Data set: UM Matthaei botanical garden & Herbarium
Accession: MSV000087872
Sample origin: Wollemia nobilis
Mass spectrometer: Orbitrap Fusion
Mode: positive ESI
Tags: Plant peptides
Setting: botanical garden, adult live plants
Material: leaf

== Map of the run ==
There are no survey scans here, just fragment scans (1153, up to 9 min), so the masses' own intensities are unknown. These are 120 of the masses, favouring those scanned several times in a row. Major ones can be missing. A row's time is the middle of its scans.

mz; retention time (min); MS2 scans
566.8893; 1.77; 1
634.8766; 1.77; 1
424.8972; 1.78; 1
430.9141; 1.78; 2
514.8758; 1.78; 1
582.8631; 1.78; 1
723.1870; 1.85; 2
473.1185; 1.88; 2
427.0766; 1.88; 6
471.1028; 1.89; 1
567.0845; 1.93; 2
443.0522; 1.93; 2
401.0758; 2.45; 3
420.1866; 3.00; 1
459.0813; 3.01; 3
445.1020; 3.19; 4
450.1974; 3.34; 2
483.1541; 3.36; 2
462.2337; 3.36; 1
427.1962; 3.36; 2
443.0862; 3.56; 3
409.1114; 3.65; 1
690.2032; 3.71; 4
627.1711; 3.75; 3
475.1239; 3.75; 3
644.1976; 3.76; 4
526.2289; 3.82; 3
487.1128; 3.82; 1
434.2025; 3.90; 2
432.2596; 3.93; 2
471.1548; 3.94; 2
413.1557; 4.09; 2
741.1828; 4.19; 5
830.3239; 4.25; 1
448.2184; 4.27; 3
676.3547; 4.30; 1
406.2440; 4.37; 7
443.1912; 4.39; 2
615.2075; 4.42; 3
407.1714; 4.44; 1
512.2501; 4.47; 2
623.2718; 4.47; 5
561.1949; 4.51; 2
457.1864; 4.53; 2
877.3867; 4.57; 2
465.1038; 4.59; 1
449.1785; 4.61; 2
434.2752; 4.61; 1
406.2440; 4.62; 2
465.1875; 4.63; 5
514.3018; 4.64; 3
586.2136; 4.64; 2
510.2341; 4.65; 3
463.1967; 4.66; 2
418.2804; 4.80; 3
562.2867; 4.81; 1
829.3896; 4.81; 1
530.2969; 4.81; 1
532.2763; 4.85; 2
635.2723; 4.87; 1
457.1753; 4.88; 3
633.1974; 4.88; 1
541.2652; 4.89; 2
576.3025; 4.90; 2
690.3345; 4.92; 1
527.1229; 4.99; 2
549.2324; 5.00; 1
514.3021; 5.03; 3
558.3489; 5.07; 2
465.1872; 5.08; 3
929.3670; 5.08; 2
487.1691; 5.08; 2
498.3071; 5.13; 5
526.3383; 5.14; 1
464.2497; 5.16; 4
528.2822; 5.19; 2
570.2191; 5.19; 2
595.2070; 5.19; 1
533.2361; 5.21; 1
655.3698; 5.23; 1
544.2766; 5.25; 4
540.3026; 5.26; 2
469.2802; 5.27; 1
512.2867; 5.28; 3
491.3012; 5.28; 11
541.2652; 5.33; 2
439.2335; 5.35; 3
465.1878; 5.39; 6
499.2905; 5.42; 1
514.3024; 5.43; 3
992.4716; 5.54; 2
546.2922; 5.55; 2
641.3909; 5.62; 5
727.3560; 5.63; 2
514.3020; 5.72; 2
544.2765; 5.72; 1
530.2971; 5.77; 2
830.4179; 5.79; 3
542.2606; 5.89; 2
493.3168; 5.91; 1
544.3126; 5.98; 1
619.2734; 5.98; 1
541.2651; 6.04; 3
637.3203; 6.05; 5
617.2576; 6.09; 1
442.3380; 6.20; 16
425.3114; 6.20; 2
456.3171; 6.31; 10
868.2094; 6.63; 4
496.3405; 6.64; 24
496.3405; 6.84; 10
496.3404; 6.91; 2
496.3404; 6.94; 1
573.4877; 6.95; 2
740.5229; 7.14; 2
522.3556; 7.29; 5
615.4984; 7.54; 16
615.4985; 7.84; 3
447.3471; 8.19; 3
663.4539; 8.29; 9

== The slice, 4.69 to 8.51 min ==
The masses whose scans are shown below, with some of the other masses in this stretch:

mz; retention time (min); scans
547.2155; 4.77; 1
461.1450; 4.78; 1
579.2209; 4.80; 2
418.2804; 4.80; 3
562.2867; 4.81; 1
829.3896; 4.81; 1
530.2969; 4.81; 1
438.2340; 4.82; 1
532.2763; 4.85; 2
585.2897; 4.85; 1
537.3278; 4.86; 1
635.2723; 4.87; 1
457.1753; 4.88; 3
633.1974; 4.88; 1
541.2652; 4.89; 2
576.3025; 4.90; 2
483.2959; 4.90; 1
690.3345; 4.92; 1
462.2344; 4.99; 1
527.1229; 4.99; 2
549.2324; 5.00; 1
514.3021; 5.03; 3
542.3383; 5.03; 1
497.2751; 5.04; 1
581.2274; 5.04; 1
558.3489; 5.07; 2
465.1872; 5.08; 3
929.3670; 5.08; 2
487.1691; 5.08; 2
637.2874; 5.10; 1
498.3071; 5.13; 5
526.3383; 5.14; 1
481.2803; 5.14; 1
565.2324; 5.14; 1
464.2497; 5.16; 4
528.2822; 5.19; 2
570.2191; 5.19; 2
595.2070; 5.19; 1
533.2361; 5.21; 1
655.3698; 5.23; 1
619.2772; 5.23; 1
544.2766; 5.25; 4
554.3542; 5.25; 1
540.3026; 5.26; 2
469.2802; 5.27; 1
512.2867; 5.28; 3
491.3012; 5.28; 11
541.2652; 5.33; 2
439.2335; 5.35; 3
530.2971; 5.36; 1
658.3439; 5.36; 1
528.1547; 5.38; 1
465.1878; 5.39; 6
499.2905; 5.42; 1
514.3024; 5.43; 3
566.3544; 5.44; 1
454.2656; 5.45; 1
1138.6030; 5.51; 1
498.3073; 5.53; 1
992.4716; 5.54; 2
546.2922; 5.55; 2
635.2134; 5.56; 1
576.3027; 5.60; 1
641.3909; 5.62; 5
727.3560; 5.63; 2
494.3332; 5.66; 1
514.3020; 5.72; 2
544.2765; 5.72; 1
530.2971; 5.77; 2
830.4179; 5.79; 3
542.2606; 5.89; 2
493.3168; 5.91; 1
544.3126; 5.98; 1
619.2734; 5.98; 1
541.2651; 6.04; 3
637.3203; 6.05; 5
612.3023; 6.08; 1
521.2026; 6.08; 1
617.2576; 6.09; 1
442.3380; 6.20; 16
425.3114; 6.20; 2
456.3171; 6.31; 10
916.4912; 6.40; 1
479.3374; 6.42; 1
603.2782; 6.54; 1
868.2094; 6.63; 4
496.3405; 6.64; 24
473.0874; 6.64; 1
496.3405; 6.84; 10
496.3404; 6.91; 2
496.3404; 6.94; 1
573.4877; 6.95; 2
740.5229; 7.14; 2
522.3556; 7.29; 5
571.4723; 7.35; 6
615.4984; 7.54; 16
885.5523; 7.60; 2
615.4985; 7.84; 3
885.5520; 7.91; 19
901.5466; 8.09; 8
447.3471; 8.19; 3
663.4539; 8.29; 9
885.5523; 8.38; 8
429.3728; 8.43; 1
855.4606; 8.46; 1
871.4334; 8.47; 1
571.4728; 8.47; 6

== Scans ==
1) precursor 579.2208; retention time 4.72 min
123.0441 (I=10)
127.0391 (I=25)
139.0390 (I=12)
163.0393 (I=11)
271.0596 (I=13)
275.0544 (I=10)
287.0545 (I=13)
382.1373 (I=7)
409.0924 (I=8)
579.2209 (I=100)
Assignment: Tentative composition C30H36NaO10+.
Fragment ions: 579.2209 precursor; 163.0393 C9H7O3+; 139.0390 C7H7O3+; 127.0391 C6H7O3+; 123.0441 C7H7O2+

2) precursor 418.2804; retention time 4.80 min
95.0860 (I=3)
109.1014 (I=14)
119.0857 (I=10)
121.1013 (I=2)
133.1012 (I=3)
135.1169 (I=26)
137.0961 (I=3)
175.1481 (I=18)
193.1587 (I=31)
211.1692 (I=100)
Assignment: Ion C21H40NO7+, likely [M+NH4]+ of C21H36O7; structure open.
Fragment ions: 211.1692 C13H23O2+; 193.1587 C13H21O+; 175.1481 C13H19+; 135.1169 C10H15+; 119.0857 C9H11+; 109.1014 C8H13+

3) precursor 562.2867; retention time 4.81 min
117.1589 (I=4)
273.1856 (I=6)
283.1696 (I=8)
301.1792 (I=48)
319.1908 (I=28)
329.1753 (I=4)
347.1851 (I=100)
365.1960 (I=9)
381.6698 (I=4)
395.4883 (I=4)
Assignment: Ion C26H44NO12+, likely [M+NH4]+ of C26H40O12; structure open. Much of the strong signal is not assigned to this ion.

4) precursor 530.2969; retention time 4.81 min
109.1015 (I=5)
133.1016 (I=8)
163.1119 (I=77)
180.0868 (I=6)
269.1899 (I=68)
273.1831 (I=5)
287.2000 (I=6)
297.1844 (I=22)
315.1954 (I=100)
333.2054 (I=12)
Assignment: Ion C26H44NO10+, likely [M+NH4]+ of C26H40O10; structure open.
Fragment ions: 333.2054 C20H29O4+; 287.2000 C19H27O2+; 269.1899 C19H25O+; 180.0868 C6H14NO5+; 163.1119 C11H15O+; 133.1016 C10H13+; 109.1015 C8H13+

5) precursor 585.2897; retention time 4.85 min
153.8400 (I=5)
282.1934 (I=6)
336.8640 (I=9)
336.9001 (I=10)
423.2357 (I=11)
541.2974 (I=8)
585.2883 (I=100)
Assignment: Ion formula C27H46NaO12+; adduct and structure open. A better scan would help confirm this.

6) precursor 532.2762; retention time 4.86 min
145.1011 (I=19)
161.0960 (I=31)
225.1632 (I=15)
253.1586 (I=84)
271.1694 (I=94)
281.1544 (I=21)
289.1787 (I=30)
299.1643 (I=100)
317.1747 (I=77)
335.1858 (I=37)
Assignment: Ion C25H42NO11+, likely [M+NH4]+ of C25H38O11; structure open.
Fragment ions: 335.1858 C19H27O5+; 281.1544 C19H21O2+; 271.1694 C18H23O2+; 253.1586 C18H21O+; 161.0960 C11H13O+; 145.1011 C11H13+

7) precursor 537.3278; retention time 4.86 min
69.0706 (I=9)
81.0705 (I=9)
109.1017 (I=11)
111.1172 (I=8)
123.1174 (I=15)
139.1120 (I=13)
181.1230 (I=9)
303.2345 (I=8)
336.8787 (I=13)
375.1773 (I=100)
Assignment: Small ions: 123.1174 C9H15+, 111.1172 C8H15+, 109.1017 C8H13+, 81.0705 C6H9+, 69.0706 C5H9+.

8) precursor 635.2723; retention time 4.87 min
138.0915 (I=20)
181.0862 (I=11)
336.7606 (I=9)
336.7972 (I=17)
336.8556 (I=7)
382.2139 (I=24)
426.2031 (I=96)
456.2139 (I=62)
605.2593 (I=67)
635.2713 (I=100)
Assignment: Ion C33H39N4O9+, likely [M+H]+ of C33H38N4O9; structure open. A better scan would help confirm this.
Fragment ions: 635.2713 precursor; 605.2593 C32H37N4O8+ (CH2O lost); 456.2139 C24H30N3O6+; 426.2031 C23H28N3O5+; 382.2139 C22H28N3O3+; 181.0862 C10H13O3+; 138.0915 C8H12NO+

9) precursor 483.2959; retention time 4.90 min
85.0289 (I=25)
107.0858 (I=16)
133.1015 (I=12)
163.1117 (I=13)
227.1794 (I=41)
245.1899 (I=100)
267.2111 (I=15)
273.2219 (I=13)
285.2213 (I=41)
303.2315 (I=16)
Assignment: Tentative composition C26H43O8+. A better scan would help confirm this.
Fragment ions: 303.2315 C20H31O2+; 285.2213 C20H29O+; 273.2219 C19H29O+; 245.1899 C17H25O+; 227.1794 C17H23+; 163.1117 C11H15O+; 133.1015 C10H13+; 107.0858 C8H11+; 85.0289 C4H5O2+

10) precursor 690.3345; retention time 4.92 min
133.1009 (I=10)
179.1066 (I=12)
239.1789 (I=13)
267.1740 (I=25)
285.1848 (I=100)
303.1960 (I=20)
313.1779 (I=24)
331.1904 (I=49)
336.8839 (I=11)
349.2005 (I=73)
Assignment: Ion C32H52NO15+, likely [M+NH4]+ of C32H48O15; structure open.
Fragment ions: 349.2005 C20H29O5+; 331.1904 C20H27O4+; 303.1960 C19H27O3+; 285.1848 C19H25O2+; 267.1740 C19H23O+; 239.1789 C18H23+; 179.1066 C11H15O2+; 133.1009 C10H13+

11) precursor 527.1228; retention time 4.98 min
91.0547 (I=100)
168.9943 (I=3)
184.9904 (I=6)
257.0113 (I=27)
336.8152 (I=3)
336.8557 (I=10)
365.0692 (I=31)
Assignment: Losses from the precursor: C6H10O5 to 365.0692. Small ions: 91.0547 C7H7+. Possible markers: 91.0547 (benzyl or tropylium). Formula candidates: C23H27O12S+ 0.20.

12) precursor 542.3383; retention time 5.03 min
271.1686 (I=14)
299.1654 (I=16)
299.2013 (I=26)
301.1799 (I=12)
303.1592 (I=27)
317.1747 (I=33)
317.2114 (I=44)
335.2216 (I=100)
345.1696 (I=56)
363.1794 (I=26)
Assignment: No annotation.

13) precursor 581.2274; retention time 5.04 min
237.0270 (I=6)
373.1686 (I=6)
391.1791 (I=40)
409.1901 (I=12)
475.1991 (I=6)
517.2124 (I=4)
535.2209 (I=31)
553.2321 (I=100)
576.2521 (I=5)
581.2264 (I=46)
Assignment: Losses from the precursor: CO to 553.2321. Formula candidates: C26H37N4O9S+ 0.12.

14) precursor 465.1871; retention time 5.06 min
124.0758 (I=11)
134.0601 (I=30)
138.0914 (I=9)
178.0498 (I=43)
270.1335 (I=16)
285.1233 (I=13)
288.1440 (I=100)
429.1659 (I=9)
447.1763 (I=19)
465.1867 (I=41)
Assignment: Tentative composition C22H29N2O9+. A better scan would help confirm this.
Fragment ions: 465.1867 precursor; 447.1763 C22H27N2O8+ (H2O lost); 429.1659 C22H25N2O7+ (2 H2O lost); 288.1440 C13H22NO6+; 285.1233 C16H17N2O3+; 270.1335 C13H20NO5+; 178.0498 C9H8NO3+; 138.0914 C8H12NO+; 134.0601 C8H8NO+; 124.0758 C7H10NO+

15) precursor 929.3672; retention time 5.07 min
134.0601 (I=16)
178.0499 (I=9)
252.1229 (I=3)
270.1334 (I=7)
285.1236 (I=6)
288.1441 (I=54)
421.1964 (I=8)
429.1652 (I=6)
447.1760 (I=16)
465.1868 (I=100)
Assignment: Ion C44H57N4O18+, likely [2M+H]+ of C22H28N2O9; structure open. Another ion of the same compound would help confirm this.
Fragment ions: 288.1441 C13H22NO6+; 285.1236 C16H17N2O3+; 270.1334 C13H20NO5+; 178.0499 C9H8NO3+; 134.0601 C8H8NO+

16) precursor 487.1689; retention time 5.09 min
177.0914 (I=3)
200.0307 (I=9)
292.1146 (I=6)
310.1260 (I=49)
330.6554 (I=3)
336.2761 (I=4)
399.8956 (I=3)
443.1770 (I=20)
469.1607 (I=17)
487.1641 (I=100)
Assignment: Elutes with scan 15, and the two masses fit one molecule, C22H28N2O9, as [2M+H]+ there and [M+Na]+ here. From this scan alone: Losses from the precursor: H2O to 469.1607.

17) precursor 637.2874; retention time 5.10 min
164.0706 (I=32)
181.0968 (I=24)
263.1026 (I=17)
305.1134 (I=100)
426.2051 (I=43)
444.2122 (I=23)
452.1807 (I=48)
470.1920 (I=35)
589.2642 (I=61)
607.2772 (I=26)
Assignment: Tentative composition C33H41N4O9+. A better scan would help confirm this.
Fragment ions: 607.2772 C32H39N4O8+ (CH2O lost); 470.1920 C24H28N3O7+; 305.1134 C15H17N2O5+; 263.1026 C13H15N2O4+; 181.0968 C9H13N2O2+; 164.0706 C9H10NO2+

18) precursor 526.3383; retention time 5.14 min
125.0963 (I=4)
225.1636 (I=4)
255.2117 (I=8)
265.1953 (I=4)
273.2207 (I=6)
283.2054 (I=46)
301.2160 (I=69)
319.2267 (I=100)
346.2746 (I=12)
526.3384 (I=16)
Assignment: Tentative composition C28H48NO8+.
Fragment ions: 526.3384 precursor; 346.2746 C22H36NO2+; 319.2267 C20H31O3+; 301.2160 C20H29O2+; 283.2054 C20H27O+; 273.2207 C19H29O+; 265.1953 C20H25+; 255.2117 C19H27+; 225.1636 C17H21+; 125.0963 C8H13O+

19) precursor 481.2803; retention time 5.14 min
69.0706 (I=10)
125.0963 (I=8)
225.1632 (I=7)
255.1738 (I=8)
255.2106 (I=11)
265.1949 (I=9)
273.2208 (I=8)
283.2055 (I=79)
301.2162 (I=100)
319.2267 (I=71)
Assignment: Tentative composition C26H41O8+.
Fragment ions: 319.2267 C20H31O3+; 301.2162 C20H29O2+; 283.2055 C20H27O+; 273.2208 C19H29O+; 255.2106 C19H27+; 255.1738 C18H23O+; 125.0963 C8H13O+; 69.0706 C5H9+

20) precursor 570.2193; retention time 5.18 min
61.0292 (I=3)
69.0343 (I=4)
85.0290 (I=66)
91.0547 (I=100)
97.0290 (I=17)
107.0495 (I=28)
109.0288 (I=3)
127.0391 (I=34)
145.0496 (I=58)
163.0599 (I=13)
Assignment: Tentatively O=C(OCc1ccccc1)c1ccccc1OC1OC(COC2OC(CO)C(O)C(O)C2O)C(O)C(O)C1O or a related isomer (C26H32O13, [M+NH4]+).
Fragment ions: 163.0599 C6H11O5+; 145.0496 C6H9O4+; 127.0391 C6H7O3+; 107.0495 C7H7O+; 97.0290 C5H5O2+; 91.0547 C7H7+; 85.0290 C4H5O2+; 69.0343 C4H5O+
Structure candidates for C26H32O13 [M+NH4]+, most likely first: O=C(OCc1ccccc1)c1ccccc1OC1OC(COC2OC(CO)C(O)C(O)C2O)C(O)C(O)C1O: 18%; something else: 82%

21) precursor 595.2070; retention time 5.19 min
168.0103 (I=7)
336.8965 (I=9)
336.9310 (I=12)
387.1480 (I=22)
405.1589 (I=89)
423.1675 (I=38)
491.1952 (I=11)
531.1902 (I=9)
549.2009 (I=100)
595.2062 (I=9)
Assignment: Formula candidates: C26H35N4O10S+ 0.27.

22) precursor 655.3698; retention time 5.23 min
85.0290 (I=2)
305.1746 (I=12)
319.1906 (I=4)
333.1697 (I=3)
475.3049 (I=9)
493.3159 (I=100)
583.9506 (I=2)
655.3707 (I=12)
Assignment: Formula candidates: C34H55O12+ 0.65. Top candidate: [M+H]+ of C34H54O12. Under C34H55O12+: assigned ions: 493.3159 C28H45O7+, 475.3049 C28H43O6+, 319.1906 C19H27O4+, 305.1746 C18H25O4+.

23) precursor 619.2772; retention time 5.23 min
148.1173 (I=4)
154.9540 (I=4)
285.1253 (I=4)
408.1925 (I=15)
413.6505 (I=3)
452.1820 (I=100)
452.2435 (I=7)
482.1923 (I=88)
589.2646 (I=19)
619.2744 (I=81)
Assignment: Ion C33H39N4O8+, likely [M+H]+ of C33H38N4O8; structure open.
Fragment ions: 619.2744 precursor; 589.2646 C32H37N4O7+ (CH2O lost); 482.1923 C25H28N3O7+; 452.2435 C27H34NO5+; 452.1820 C24H26N3O6+; 408.1925 C23H26N3O4+

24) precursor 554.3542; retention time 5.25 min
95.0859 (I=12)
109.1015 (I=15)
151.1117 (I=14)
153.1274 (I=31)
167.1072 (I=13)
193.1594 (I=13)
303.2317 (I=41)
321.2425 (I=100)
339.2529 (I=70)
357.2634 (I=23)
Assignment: Ion C26H52NO11+, likely [M+NH4]+ of C26H48O11; structure open.
Fragment ions: 357.2634 C20H37O5+; 303.2317 C20H31O2+; 193.1594 C13H21O+; 167.1072 C10H15O2+; 153.1274 C10H17O+; 151.1117 C10H15O+; 109.1015 C8H13+; 95.0859 C7H11+

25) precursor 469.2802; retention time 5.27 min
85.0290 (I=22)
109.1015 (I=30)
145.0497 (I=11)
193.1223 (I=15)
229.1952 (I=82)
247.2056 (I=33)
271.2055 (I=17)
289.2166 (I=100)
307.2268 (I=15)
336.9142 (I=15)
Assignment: Tentative composition C25H41O8+.
Fragment ions: 307.2268 C19H31O3+; 289.2166 C19H29O2+; 271.2055 C19H27O+; 247.2056 C17H27O+; 229.1952 C17H25+; 193.1223 C12H17O2+; 145.0497 C6H9O4+; 109.1015 C8H13+; 85.0290 C4H5O2+

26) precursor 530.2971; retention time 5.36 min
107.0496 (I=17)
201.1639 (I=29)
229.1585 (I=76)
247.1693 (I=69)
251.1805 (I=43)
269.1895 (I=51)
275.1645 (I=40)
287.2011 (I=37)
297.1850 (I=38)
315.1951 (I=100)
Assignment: Tentative composition C26H44NO10+.
Fragment ions: 287.2011 C19H27O2+; 275.1645 C17H23O3+; 269.1895 C19H25O+; 251.1805 C19H23+; 247.1693 C16H23O2+; 229.1585 C16H21O+; 201.1639 C15H21+; 107.0496 C7H7O+
Structure candidates for C26H40O10 [M+NH4]+, most likely first: C=C1C2CC(O)C3C4(C)CCCC(C)(C(=O)OC5OC(CO)C(O)C(O)C5O)C4CC(O)C3(C2)C1O: 10%; something else: 90%

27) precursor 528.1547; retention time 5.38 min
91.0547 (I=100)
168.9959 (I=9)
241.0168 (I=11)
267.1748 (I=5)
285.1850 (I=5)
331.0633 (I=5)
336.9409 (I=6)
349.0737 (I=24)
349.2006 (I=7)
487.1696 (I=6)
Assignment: Small ions: 91.0547 C7H7+. Possible markers: 91.0547 (benzyl or tropylium). Formula candidates: C23H30NO11S+ 0.27.

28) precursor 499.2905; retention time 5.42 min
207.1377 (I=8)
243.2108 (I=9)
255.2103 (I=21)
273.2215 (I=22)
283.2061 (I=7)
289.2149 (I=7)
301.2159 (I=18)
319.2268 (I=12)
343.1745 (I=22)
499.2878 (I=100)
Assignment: Losses from the precursor: C6H12O6 to 319.2268.

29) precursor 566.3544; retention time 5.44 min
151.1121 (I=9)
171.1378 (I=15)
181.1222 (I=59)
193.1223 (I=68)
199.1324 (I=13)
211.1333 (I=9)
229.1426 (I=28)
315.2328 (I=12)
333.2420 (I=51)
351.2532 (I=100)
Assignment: Ion C27H52NO11+, likely [M+NH4]+ of C27H48O11; structure open.

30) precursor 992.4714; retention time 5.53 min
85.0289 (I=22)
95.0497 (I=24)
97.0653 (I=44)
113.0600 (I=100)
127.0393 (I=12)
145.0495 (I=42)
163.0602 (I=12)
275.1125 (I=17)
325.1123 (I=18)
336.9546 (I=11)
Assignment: Tentative composition C46H74NO22+.
Fragment ions: 325.1123 C12H21O10+; 275.1125 C12H19O7+; 163.0602 C6H11O5+; 145.0495 C6H9O4+; 127.0393 C6H7O3+; 113.0600 C6H9O2+; 97.0653 C6H9O+; 95.0497 C6H7O+; 85.0289 C4H5O2+

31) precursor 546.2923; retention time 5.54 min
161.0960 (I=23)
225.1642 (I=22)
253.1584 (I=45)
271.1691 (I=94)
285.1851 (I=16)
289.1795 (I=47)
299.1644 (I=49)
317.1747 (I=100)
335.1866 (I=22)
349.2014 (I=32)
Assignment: Ion C26H44NO11+, likely [M+NH4]+ of C26H40O11; structure open.
Fragment ions: 349.2014 C20H29O5+; 335.1866 C19H27O5+; 299.1644 C19H23O3+; 289.1795 C18H25O3+; 285.1851 C19H25O2+; 271.1691 C18H23O2+; 253.1584 C18H21O+; 225.1642 C17H21+; 161.0960 C11H13O+

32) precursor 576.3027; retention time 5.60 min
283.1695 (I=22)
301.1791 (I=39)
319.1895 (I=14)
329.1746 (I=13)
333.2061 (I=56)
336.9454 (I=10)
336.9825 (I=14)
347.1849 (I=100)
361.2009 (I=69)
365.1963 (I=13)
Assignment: Ion formula C27H46NO12+; adduct and structure open. A better scan would help confirm this. Much of the strong signal is not assigned to this ion.

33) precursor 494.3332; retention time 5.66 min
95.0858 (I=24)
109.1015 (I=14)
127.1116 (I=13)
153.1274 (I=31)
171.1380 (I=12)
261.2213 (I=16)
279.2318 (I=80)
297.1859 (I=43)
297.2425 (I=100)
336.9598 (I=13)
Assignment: Tentative composition C24H48NO9+.
Fragment ions: 297.2425 C18H33O3+; 261.2213 C18H29O+; 171.1380 C10H19O2+; 153.1274 C10H17O+; 127.1116 C8H15O+; 109.1015 C8H13+; 95.0858 C7H11+

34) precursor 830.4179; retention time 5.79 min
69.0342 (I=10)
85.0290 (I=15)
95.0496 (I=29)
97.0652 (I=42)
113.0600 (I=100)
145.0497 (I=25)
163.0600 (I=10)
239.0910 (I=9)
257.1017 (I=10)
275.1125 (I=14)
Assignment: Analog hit: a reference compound | COC1CC(OC2CCC3(C)C(=CCC4C3CCC3(C)C(C5=CC(=O)OC5)CCC43O)C2)OC(C)C1OC1OC(COC2OC(CO)C(O)C(O)C2O)C(O)C(O)C1O | [M+NH4]+ | delta -28.0313 | -C2H4. That gives C40H60O17 ([M+NH4]+). The formula is firmer than the structure.
Fragment ions: 275.1125 C12H19O7+; 257.1017 C12H17O6+; 239.0910 C12H15O5+; 163.0600 C6H11O5+; 145.0497 C6H9O4+; 113.0600 C6H9O2+; 97.0652 C6H9O+; 95.0496 C6H7O+; 85.0290 C4H5O2+; 69.0342 C4H5O+

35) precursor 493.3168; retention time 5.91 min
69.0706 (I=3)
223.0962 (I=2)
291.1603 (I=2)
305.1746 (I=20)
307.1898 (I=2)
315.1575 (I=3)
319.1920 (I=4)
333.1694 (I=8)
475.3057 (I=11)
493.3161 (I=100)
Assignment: Precursor ion composition C28H45O7+; no structure assigned.
Fragment ions: 493.3161 precursor; 475.3057 C28H43O6+ (H2O lost); 333.1694 C19H25O5+; 319.1920 C19H27O4+; 307.1898 C18H27O4+; 305.1746 C18H25O4+; 291.1603 C17H23O4+; 223.0962 C12H15O4+; 69.0706 C5H9+

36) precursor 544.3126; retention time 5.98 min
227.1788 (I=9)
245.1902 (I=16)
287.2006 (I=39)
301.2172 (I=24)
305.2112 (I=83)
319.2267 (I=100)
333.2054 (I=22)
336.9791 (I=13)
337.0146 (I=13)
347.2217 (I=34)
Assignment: Formula candidates: C27H46NO10+ 0.69. Under C27H46NO10+: fragments: 347.2217 C21H31O4+, 333.2054 C20H29O4+, 319.2267 C20H31O3+, 305.2112 C19H29O3+, 301.2172 C20H29O2+, 287.2006 C19H27O2+, 245.1902 C17H25O+.

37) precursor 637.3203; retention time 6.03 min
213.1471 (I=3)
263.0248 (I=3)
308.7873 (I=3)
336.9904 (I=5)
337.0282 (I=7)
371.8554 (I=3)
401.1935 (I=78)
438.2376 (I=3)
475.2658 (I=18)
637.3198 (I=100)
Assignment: Ion C31H50NaO12+, likely [M+Na]+ of C31H50O12; structure open. Another ion of the same compound would help confirm this.
Fragment ions: 637.3198 precursor; 475.2658 C25H40NaO7+; 401.1935 C21H30NaO6+

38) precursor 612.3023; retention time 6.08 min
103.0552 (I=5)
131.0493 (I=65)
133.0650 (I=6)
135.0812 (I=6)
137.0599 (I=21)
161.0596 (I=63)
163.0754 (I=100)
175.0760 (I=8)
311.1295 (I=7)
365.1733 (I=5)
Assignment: Ion C30H46NO12+, likely [M+NH4]+ of C30H42O12; structure open.
Fragment ions: 311.1295 C19H19O4+; 175.0760 C11H11O2+; 163.0754 C10H11O2+; 161.0596 C10H9O2+; 137.0599 C8H9O2+; 135.0812 C9H11O+; 133.0650 C9H9O+; 131.0493 C9H7O+; 103.0552 C8H7+

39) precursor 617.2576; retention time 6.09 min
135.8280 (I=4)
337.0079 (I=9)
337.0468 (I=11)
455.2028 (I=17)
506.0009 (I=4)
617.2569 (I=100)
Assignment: Comes out with scan 38, and together they fit one molecule, C30H42O12, as [M+NH4]+ there and [M+Na]+ here. That would make the ion C30H42NaO12+.

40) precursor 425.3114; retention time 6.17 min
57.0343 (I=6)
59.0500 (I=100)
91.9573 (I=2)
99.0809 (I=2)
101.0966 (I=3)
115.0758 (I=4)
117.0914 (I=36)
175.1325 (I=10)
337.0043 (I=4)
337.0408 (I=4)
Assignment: Level 2: PPG (7) | C21H44O8 | [M+H]+ | CC(COC(C)COC(C)COC(C)CO)OCC(C)OCC(C)OCC(C)O.
Fragment ions: 175.1325 C9H19O3+; 117.0914 C6H13O2+; 115.0758 C6H11O2+; 99.0809 C6H11O+; 59.0500 C3H7O+; 57.0343 C3H5O+

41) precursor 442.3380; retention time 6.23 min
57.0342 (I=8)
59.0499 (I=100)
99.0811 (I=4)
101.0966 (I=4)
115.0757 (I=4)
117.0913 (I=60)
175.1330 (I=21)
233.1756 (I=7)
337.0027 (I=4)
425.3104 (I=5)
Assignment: Elutes with scan 40, and together they fit one molecule, C21H44O8, as [M+H]+ there and [M+NH4]+ here. Likely PPG (7), CC(O)COC(C)COC(C)COC(C)COC(C)COC(C)COC(C)CO (C21H44O8, [M+NH4]+).
Fragment ions: 425.3104 C21H45O8+ (NH3 lost); 233.1756 C12H25O4+; 175.1330 C9H19O3+; 117.0913 C6H13O2+; 115.0757 C6H11O2+; 59.0499 C3H7O+; 57.0342 C3H5O+
Structure candidates for C21H44O8 [M+NH4]+, most likely first: PPG (7), CC(O)COC(C)COC(C)COC(C)COC(C)COC(C)COC(C)CO: 86%; CC(O)COCC(C)OCC(C)OCC(C)OCC(C)OCC(C)OCC(C)O: 3%; something else: 11%

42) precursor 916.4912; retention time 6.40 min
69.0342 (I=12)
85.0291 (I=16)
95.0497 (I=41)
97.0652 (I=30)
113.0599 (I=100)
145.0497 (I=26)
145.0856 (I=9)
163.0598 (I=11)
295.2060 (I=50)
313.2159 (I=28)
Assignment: Tentatively CC=C(C)C(=O)OC1CC2C(CC=C3CC(OC4CC(OC)C(OC5OC(COC6OC(CO)C(O)C(O)C6O)C(O)C(O)C5O)C(C)O4)CCC32C)C2(O)CCC(C(C)=O)C12C or a related isomer (C45H70O18, [M+NH4]+).
Fragment ions: 313.2159 C21H29O2+; 295.2060 C21H27O+; 163.0598 C6H11O5+; 145.0856 C7H13O3+; 145.0497 C6H9O4+; 113.0599 C6H9O2+; 97.0652 C6H9O+; 95.0497 C6H7O+; 85.0291 C4H5O2+; 69.0342 C4H5O+

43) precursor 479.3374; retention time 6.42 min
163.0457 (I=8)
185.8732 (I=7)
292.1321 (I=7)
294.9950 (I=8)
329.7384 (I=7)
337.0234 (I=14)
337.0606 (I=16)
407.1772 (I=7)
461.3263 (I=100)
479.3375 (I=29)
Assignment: Tentative composition C28H47O6+. A better scan would help confirm this.
Fragment ions: 479.3375 precursor; 461.3263 C28H45O5+ (H2O lost)

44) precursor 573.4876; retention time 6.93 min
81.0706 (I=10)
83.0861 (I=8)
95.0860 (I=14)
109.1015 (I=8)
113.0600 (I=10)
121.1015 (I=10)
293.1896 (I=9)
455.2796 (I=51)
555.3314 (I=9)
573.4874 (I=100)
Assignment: Ion formula C37H65O4+; adduct and structure open. A better scan would help confirm this.
Fragment ions: 573.4874 precursor; 293.1896 C21H25O+; 121.1015 C9H13+; 113.0600 C6H9O2+; 109.1015 C8H13+; 95.0860 C7H11+; 83.0861 C6H11+; 81.0706 C6H9+

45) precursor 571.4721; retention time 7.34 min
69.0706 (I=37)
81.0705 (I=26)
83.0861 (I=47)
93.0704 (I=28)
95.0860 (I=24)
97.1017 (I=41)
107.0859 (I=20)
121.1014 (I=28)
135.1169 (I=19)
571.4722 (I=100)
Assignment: Tentative composition C37H63O4+.
Fragment ions: 571.4722 precursor; 135.1169 C10H15+; 121.1014 C9H13+; 107.0859 C8H11+; 97.1017 C7H13+; 95.0860 C7H11+; 93.0704 C7H9+; 83.0861 C6H11+; 81.0705 C6H9+; 69.0706 C5H9+

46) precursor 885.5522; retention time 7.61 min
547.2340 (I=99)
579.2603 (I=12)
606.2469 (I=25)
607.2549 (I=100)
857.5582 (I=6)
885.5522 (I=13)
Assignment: Tentatively Pheophytin-b, C=Cc1c(C)c2cc3nc(c4c5[nH]c(cc6nc(cc1[nH]2)C(C=O)=C6CC)c(C)c5C(=O)C4C(=O)OC)C(CCC(=O)OCC=C(C)CCCC(C)CCCC(C)CCCC(C)C)C3C or a related isomer (C55H72N4O6, [M+H]+). Likely class: Tetrapyrroles and derivatives.
Fragment ions: 885.5522 precursor; 857.5582 C54H73N4O5+ (CO lost); 607.2549 C35H35N4O6+; 606.2469 C35H34N4O6+•; 579.2603 C34H35N4O5+; 547.2340 C33H31N4O4+

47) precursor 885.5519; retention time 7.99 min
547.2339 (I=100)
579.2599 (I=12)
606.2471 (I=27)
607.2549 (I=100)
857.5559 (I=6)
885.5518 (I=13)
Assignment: Tentatively Pheophytin-b, C=Cc1c(C)c2cc3nc(c4c5[nH]c(cc6nc(cc1[nH]2)C(C=O)=C6CC)c(C)c5C(=O)C4C(=O)OC)C(CCC(=O)OCC=C(C)CCCC(C)CCCC(C)CCCC(C)C)C3C or a related isomer (C55H72N4O6, [M+H]+).
Fragment ions: 885.5518 precursor; 857.5559 C54H73N4O5+ (CO lost); 607.2549 C35H35N4O6+; 606.2471 C35H34N4O6+•; 579.2599 C34H35N4O5+; 547.2339 C33H31N4O4+

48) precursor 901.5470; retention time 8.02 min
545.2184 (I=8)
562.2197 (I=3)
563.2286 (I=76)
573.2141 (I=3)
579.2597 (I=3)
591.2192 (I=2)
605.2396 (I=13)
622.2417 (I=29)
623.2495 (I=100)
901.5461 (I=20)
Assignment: Tentatively C=CC1=C(C)C2=NC1=CC1=NC(=C(CC)C1=CO)C=c1[nH]c3c(c1C)C(=O)C(O)(C(=O)OC)C=3C1=NC(=C2)C(C)C1CCC(=O)OCC=C(C)CCCC(C)CCCC(C)CCCC(C)C or a related isomer (C55H72N4O7, [M+H]+).
Fragment ions: 901.5461 precursor; 623.2495 C35H35N4O7+; 622.2417 C35H34N4O7+•; 605.2396 C35H33N4O6+; 563.2286 C33H31N4O5+; 545.2184 C33H29N4O4+

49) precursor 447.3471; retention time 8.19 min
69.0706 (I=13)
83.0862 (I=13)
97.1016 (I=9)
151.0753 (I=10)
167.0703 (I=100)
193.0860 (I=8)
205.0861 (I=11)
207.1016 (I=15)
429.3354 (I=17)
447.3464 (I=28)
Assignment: Ion formula C28H47O4+; adduct and structure open.
Fragment ions: 447.3464 precursor; 429.3354 C28H45O3+ (H2O lost); 207.1016 C12H15O3+; 205.0861 C12H13O3+; 193.0860 C11H13O3+; 167.0703 C9H11O3+; 151.0753 C9H11O2+; 97.1016 C7H13+; 83.0862 C6H11+; 69.0706 C5H9+

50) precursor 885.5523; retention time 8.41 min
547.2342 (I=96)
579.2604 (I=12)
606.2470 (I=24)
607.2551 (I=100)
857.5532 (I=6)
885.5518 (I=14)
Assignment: Tentatively Pheophytin-b, C=Cc1c(C)c2cc3nc(c4c5[nH]c(cc6nc(cc1[nH]2)C(C=O)=C6CC)c(C)c5C(=O)C4C(=O)OC)C(CCC(=O)OCC=C(C)CCCC(C)CCCC(C)CCCC(C)C)C3C or a related isomer (C55H72N4O6, [M+H]+).
Fragment ions: 885.5518 precursor; 607.2551 C35H35N4O6+; 606.2470 C35H34N4O6+•; 579.2604 C34H35N4O5+; 547.2342 C33H31N4O4+

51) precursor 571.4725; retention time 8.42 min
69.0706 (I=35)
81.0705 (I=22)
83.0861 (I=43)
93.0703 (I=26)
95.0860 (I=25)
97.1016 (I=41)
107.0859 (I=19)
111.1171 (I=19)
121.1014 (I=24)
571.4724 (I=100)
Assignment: Tentative composition C37H63O4+.
Fragment ions: 571.4724 precursor; 121.1014 C9H13+; 111.1171 C8H15+; 107.0859 C8H11+; 97.1016 C7H13+; 95.0860 C7H11+; 93.0703 C7H9+; 83.0861 C6H11+; 81.0705 C6H9+; 69.0706 C5H9+

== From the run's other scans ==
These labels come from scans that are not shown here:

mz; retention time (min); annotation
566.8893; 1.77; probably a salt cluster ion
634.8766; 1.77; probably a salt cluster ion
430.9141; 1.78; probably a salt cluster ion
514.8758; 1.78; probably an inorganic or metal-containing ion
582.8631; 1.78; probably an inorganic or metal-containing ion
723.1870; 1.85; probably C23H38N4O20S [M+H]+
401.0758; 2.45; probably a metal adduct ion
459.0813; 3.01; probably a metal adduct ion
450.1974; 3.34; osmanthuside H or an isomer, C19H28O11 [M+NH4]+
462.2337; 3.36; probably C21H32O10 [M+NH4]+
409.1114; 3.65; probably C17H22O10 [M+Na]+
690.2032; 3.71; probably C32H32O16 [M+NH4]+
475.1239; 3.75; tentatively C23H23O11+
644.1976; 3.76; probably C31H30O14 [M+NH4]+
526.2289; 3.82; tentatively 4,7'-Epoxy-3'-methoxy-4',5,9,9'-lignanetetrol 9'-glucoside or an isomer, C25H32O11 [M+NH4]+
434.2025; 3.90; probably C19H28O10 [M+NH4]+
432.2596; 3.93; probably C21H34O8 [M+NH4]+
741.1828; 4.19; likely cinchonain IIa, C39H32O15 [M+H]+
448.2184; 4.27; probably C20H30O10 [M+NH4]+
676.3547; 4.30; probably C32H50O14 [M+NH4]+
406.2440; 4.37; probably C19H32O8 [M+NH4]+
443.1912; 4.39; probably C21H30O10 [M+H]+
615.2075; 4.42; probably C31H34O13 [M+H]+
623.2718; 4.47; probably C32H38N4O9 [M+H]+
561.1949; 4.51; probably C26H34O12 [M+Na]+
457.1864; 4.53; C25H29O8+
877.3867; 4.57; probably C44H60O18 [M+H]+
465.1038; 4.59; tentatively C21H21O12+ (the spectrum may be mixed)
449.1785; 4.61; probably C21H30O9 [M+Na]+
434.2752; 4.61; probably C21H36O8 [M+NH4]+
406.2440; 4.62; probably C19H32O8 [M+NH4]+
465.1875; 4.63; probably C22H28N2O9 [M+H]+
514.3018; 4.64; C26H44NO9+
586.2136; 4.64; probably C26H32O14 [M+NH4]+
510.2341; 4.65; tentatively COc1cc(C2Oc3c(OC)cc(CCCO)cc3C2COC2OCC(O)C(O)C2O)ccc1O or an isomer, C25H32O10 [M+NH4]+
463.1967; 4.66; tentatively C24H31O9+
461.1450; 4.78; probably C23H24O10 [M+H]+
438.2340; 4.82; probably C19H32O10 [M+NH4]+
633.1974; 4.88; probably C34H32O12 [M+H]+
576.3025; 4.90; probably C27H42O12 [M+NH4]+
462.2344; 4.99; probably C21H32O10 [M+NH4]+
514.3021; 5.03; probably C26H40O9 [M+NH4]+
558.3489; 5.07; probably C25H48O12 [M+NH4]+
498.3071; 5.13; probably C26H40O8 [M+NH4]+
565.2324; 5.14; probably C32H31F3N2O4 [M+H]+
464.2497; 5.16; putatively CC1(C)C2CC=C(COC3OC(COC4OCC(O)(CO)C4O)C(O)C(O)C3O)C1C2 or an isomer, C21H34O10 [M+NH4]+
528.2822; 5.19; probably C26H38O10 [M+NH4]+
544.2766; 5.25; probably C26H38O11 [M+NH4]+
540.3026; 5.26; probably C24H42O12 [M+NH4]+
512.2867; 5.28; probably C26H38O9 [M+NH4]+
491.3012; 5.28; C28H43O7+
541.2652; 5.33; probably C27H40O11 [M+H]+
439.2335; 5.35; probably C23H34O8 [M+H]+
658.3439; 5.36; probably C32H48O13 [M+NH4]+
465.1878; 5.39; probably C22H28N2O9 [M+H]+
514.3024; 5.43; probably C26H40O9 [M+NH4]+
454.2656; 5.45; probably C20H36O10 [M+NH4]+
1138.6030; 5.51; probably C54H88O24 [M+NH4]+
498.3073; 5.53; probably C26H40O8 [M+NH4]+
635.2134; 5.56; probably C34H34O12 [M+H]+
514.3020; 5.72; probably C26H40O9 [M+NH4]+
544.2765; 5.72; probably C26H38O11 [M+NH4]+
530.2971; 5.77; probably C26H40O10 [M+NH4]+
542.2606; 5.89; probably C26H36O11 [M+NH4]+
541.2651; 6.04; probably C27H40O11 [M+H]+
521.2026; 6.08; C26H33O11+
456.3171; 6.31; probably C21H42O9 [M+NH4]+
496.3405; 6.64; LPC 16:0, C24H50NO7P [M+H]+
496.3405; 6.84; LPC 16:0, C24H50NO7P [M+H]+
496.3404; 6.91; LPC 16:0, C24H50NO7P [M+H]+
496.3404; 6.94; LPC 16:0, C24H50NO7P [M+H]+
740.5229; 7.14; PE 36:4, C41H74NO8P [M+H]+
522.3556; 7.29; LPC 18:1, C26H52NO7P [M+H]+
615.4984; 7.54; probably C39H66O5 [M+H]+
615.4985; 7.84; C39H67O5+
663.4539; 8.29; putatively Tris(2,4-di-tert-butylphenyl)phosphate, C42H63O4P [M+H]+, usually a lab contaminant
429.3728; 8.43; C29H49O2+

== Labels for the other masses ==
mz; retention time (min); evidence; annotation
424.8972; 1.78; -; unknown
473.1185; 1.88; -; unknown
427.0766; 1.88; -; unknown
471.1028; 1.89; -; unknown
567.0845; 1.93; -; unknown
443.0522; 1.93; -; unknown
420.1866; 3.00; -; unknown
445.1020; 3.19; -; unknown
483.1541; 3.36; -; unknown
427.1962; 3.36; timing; probably [M+H-H2O]+ of the molecule that gives 462.2337 (C21H32O10)
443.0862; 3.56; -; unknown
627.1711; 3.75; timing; probably [M+H]+ of the molecule that gives 644.1976 (C31H30O14)
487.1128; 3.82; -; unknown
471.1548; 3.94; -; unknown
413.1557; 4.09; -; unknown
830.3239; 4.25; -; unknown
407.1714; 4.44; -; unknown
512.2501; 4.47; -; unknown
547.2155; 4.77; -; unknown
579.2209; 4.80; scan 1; tentatively C30H36NaO10+
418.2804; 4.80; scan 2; probably C21H36O7 [M+NH4]+
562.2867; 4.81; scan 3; probably C26H40O12 [M+NH4]+ (the spectrum may be mixed)
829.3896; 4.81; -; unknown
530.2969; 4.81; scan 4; probably C26H40O10 [M+NH4]+
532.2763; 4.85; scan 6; probably C25H38O11 [M+NH4]+
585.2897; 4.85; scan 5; probably C27H46NaO12+
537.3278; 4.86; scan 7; unknown
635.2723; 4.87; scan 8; probably C33H38N4O9 [M+H]+
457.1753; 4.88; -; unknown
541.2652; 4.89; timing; probably [M+H-H2O]+ of the molecule that gives 576.3025 (C27H42O12)
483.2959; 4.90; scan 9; tentatively C26H43O8+
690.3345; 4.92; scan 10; probably C32H48O15 [M+NH4]+
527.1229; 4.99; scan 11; unknown
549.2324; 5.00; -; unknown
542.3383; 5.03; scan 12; unknown
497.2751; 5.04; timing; probably [M+H]+ of the molecule that gives 514.3021 (C26H40O9)
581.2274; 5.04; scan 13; unknown
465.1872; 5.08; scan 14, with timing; probably [M+H]+ of the molecule that gives 929.3670 (C22H28N2O9)
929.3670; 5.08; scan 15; probably C22H28N2O9 [2M+H]+
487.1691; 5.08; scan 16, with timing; probably [M+Na]+ of the molecule that gives 929.3670 (C22H28N2O9)
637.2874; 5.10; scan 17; tentatively C33H41N4O9+
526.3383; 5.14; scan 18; tentatively C28H48NO8+
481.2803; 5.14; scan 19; tentatively C26H41O8+
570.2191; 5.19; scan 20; tentatively O=C(OCc1ccccc1)c1ccccc1OC1OC(COC2OC(CO)C(O)C(O)C2O)C(O)C(O)C1O or an isomer, C26H32O13 [M+NH4]+
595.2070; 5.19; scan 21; unknown
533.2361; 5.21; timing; probably [M+Na]+ of the molecule that gives 528.2822 (C26H38O10)
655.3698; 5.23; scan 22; unknown
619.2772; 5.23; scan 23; probably C33H38N4O8 [M+H]+
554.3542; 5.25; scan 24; probably C26H48O11 [M+NH4]+
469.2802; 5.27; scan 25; tentatively C25H41O8+
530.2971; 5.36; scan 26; tentatively C26H44NO10+
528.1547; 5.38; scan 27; unknown
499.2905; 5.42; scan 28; unknown
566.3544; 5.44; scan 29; probably C27H48O11 [M+NH4]+
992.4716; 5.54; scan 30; tentatively C46H74NO22+
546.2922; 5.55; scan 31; probably C26H40O11 [M+NH4]+
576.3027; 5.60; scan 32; probably C27H46NO12+ (the spectrum may be mixed)
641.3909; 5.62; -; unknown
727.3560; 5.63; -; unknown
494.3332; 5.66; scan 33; tentatively C24H48NO9+
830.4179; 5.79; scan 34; probably C40H60O17 [M+NH4]+
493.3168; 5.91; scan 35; C28H45O7+
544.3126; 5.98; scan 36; unknown
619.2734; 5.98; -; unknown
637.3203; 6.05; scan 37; probably C31H50O12 [M+Na]+
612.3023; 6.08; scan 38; probably C30H42O12 [M+NH4]+
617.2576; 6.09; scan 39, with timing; probably [M+Na]+ of the molecule that gives 612.3023 (C30H42O12)
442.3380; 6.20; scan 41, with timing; probably [M+NH4]+ of the molecule that gives 425.3114 (putatively PPG (7)), usually a lab contaminant
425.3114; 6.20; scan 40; putatively PPG (7), C21H44O8 [M+H]+, usually a lab contaminant
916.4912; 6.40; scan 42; tentatively CC=C(C)C(=O)OC1CC2C(CC=C3CC(OC4CC(OC)C(OC5OC(COC6OC(CO)C(O)C(O)C6O)C(O)C(O)C5O)C(C)O4)CCC32C)C2(O)CCC(C(C)=O)C12C or an isomer, C45H70O18 [M+NH4]+
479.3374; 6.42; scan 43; tentatively C28H47O6+
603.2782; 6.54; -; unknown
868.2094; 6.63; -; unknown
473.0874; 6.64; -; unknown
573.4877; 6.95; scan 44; probably C37H65O4+
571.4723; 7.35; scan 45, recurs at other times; tentatively C37H63O4+ (perhaps background, or a peak's tail)
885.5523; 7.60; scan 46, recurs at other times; tentatively Pheophytin-b or an isomer, C55H72N4O6 [M+H]+ (perhaps background, or a peak's tail)
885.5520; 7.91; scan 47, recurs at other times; tentatively Pheophytin-b or an isomer, C55H72N4O6 [M+H]+ (perhaps background, or a peak's tail)
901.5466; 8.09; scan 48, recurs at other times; tentatively C=CC1=C(C)C2=NC1=CC1=NC(=C(CC)C1=CO)C=c1[nH]c3c(c1C)C(=O)C(O)(C(=O)OC)C=3C1=NC(=C2)C(C)C1CCC(=O)OCC=C(C)CCCC(C)CCCC(C)CCCC(C)C or an isomer, C55H72N4O7 [M+H]+ (perhaps background, or a peak's tail)
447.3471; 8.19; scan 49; C28H47O4+
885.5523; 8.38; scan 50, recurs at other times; tentatively Pheophytin-b or an isomer, C55H72N4O6 [M+H]+ (perhaps background, or a peak's tail)
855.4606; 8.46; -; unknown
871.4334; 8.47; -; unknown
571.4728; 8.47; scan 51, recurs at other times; tentatively C37H63O4+ (perhaps background, or a peak's tail)

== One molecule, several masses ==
- At 3.36 min, 2 masses probably come from one molecule, C21H32O10: 462.2337 [M+NH4]+ and 427.1962 [M+H-H2O]+.
- At 3.76 min, 2 masses probably come from one molecule, C31H30O14: 644.1976 [M+NH4]+ and 627.1711 [M+H]+.
- At 4.90 min, 2 masses probably come from one molecule, C27H42O12: 576.3025 [M+NH4]+ and 541.2652 [M+H-H2O]+.
- At 5.03 min, 2 masses probably come from one molecule, C26H40O9: 514.3021 [M+NH4]+ and 497.2751 [M+H]+.
- At 5.08 min, 3 masses probably come from one molecule, C22H28N2O9: 929.3670 [2M+H]+, 465.1872 [M+H]+ and 487.1691 [M+Na]+.
- At 5.19 min, 2 masses probably come from one molecule, C26H38O10: 528.2822 [M+NH4]+ and 533.2361 [M+Na]+.
- At 6.08 min, 2 masses probably come from one molecule, C30H42O12: 612.3023 [M+NH4]+ and 617.2576 [M+Na]+.
- At 6.20 min, 2 masses probably come from one molecule, putatively PPG (7) (C21H44O8), usually a lab contaminant: 425.3114 [M+H]+ and 442.3380 [M+NH4]+.